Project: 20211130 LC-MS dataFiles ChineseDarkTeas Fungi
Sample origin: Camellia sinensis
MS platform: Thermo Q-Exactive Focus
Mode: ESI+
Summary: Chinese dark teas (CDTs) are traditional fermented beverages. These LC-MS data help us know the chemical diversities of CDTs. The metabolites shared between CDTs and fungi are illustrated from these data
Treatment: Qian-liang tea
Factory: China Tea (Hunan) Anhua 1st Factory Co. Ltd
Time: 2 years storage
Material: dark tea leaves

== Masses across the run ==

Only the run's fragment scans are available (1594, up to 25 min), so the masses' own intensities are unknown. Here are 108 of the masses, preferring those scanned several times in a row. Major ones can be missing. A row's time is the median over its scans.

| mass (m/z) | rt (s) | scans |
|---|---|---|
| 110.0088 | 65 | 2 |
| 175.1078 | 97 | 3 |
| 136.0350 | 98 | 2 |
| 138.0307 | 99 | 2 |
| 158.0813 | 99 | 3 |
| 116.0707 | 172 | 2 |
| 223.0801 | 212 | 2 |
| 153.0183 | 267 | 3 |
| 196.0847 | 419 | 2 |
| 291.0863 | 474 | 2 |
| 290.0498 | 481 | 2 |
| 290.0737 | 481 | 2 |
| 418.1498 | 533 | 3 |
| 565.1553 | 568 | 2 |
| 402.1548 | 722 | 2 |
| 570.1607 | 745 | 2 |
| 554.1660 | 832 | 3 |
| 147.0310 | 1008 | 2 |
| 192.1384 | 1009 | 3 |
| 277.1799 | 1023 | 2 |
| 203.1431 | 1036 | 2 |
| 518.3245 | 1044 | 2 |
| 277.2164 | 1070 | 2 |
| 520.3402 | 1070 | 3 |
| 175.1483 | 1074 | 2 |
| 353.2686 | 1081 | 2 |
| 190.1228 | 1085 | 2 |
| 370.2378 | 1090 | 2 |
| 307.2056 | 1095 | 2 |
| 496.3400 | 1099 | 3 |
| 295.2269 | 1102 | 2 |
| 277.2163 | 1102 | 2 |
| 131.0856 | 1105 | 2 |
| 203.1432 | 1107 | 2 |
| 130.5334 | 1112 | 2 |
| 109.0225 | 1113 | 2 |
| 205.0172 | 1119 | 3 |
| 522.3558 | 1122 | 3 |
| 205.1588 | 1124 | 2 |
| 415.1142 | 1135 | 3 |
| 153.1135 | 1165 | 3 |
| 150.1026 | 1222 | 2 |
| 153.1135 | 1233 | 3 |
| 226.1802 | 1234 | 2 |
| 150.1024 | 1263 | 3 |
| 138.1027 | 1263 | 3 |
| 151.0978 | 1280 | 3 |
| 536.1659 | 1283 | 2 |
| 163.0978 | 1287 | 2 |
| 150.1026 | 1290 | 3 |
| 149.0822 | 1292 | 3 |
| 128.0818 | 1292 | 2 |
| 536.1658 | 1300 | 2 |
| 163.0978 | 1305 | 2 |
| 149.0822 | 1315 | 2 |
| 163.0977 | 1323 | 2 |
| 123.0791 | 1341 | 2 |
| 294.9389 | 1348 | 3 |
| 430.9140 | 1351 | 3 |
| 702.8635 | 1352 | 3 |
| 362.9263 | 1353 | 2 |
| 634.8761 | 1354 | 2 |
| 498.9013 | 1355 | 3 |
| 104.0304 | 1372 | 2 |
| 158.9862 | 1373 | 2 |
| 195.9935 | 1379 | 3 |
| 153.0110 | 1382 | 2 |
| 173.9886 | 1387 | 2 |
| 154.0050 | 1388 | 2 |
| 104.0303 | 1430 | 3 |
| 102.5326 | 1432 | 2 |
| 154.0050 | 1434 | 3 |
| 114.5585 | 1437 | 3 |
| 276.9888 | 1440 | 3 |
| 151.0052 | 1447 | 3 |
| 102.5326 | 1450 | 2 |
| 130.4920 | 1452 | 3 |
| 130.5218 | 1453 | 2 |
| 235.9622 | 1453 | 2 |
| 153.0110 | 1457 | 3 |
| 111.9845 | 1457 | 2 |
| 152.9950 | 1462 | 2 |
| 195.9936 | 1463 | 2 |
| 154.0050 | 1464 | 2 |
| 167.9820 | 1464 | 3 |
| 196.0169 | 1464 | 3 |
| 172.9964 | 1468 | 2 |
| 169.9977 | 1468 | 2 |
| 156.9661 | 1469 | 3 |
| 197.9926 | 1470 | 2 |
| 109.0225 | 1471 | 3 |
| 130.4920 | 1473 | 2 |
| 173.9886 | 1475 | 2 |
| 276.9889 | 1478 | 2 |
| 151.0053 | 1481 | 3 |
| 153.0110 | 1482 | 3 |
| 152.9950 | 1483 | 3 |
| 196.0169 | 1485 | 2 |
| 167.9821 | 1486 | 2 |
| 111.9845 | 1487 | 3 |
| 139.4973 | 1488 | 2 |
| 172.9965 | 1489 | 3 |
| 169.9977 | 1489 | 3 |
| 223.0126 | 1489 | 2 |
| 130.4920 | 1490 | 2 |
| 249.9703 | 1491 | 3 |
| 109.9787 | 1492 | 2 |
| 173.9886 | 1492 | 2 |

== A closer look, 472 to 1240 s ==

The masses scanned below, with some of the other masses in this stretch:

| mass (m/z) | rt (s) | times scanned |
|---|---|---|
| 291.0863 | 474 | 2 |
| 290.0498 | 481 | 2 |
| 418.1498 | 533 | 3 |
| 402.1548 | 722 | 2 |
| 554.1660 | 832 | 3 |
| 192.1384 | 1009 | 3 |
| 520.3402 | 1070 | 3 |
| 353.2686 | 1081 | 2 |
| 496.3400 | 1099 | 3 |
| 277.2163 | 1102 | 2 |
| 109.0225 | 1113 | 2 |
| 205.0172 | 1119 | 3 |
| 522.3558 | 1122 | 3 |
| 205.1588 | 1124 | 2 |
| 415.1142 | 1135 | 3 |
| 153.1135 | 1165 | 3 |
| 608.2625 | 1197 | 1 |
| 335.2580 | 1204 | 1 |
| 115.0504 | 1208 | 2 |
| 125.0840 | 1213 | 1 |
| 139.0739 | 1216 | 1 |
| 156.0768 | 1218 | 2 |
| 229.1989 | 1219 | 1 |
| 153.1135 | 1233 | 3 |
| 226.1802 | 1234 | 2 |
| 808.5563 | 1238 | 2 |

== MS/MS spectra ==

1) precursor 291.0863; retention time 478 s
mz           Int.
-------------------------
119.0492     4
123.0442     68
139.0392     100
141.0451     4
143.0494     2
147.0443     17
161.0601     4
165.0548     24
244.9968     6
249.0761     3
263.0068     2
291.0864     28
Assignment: [M+H]+ of epicatechin (C15H14O6); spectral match. Oc1cc(O)c2c(c1)OC(c1ccc(O)c(O)c1)C(O)C2 The spectrum does not separate it from 3`,4,4`,5,7-Pentahydroxyflavan (Oc1cc(O)c2c(c1)OC(c1ccc(O)c(O)c1)CC2O).
Assigned peaks:
119.0492 = C8H7O+
123.0442 = C7H7O2+
139.0392 = C7H7O3+
143.0494 = C10H7O+
147.0443 = C9H7O2+
161.0601 = C10H9O2+
165.0548 = C9H9O3+
249.0761 = C13H13O5+
291.0864 = C15H15O6+ (precursor)

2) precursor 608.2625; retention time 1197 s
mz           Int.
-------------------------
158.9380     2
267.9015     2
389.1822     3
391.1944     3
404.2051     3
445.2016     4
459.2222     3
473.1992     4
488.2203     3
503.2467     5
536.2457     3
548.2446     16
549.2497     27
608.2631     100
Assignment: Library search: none. Tentative formulas, best first: C35H39NNaO7+ 0.16.

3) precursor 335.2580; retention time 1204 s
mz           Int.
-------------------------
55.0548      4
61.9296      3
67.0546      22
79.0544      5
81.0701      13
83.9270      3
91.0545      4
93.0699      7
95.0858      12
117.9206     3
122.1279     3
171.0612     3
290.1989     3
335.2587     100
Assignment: Probably MG 18:3, C21H36O4, as [M+H-H2O]+.
Assigned peaks:
55.0548 = C4H7+
67.0546 = C5H7+
79.0544 = C6H7+
81.0701 = C6H9+
91.0545 = C7H7+
93.0699 = C7H9+
95.0858 = C7H11+
335.2587 = C21H35O3+ (precursor)

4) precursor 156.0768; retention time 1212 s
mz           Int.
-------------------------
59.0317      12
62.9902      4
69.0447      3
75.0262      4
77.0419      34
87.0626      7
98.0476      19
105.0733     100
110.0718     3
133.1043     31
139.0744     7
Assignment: Ion formula probably C6H10N3O2+. This scan alone may not settle the call. Much of the strong signal is not assigned to this ion.

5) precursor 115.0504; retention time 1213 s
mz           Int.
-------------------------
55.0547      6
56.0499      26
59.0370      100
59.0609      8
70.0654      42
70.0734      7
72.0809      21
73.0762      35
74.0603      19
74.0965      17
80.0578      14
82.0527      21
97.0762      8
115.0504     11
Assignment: Ion formula probably C4H7N2O2+.

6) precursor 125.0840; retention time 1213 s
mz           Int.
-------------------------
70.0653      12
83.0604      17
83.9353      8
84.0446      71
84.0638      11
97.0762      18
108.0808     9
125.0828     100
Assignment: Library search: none. No confident formula. Fragments with one fitting formula: 108.0808 C7H10N+, 97.0762 C5H9N2+, 84.0446 C4H6NO+, 83.0604 C4H7N2+, 70.0653 C4H8N+. Commonly read as 84.0446 (glutamate or glutamine fragment), 70.0653 (proline immonium), though other structures fit.

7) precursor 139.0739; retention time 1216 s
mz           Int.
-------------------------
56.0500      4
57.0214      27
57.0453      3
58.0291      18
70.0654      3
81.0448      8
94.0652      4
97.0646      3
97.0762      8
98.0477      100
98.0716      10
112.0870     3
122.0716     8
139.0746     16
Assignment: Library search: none. No confident formula. Fragments with one fitting formula: 122.0716 C6H8N3+, 98.0716 C4H8N3+, 97.0762 C5H9N2+, 81.0448 C4H5N2+.

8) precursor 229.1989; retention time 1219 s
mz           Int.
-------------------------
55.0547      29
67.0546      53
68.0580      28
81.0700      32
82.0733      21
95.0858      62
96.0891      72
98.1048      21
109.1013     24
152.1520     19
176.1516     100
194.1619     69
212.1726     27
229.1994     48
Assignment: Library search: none. No confident formula. Neutral losses: NH3 to 212.1726, H2O + NH3 to 194.1619. Fragments with one fitting formula: 55.0547 C4H7+.

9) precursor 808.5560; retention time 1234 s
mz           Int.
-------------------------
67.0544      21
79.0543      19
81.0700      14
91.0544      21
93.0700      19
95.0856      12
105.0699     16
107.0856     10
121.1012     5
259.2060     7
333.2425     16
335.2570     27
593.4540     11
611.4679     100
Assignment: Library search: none. No confident formula. Fragments with one fitting formula: 121.1012 C9H13+, 107.0856 C8H11+, 105.0699 C8H9+, 95.0856 C7H11+, 93.0700 C7H9+, 91.0544 C7H7+, 81.0700 C6H9+, 79.0543 C6H7+, 67.0544 C5H7+. Commonly read as 91.0544 (benzyl or tropylium), though other structures fit.

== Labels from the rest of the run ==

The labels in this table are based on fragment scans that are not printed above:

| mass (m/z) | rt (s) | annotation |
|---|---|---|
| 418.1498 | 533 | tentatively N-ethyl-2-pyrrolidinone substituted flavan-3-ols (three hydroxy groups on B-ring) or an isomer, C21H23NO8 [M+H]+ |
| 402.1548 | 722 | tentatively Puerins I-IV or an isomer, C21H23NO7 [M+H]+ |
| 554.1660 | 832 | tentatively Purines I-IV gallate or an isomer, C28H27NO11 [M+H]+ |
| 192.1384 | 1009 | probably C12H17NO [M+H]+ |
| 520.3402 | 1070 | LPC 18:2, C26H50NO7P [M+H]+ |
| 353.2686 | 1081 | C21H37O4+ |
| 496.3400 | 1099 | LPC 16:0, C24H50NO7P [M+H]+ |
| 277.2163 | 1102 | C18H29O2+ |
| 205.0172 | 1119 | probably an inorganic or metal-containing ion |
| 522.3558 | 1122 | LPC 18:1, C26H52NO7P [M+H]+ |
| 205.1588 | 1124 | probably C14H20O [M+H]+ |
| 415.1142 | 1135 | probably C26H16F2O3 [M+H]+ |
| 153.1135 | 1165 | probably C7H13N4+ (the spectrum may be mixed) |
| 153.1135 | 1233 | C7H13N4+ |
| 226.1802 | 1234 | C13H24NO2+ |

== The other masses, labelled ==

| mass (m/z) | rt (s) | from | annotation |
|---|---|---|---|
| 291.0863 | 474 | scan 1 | putatively epicatechin or an isomer, C15H14O6 [M+H]+ |
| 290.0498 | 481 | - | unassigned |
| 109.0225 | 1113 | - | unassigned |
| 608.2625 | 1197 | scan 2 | unassigned |
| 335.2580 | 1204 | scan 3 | likely MG 18:3, C21H36O4 [M+H-H2O]+ |
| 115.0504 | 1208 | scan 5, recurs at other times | tentatively C4H7N2O2+ (perhaps background, or a peak's tail) |
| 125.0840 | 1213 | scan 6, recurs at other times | unassigned (perhaps background, or a peak's tail) |
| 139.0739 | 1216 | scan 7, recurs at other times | unassigned (perhaps background, or a peak's tail) |
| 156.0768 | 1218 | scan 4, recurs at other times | tentatively C6H10N3O2+ (the spectrum may be mixed) (perhaps background, or a peak's tail) |
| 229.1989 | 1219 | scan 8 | unassigned |
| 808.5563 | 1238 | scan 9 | unassigned |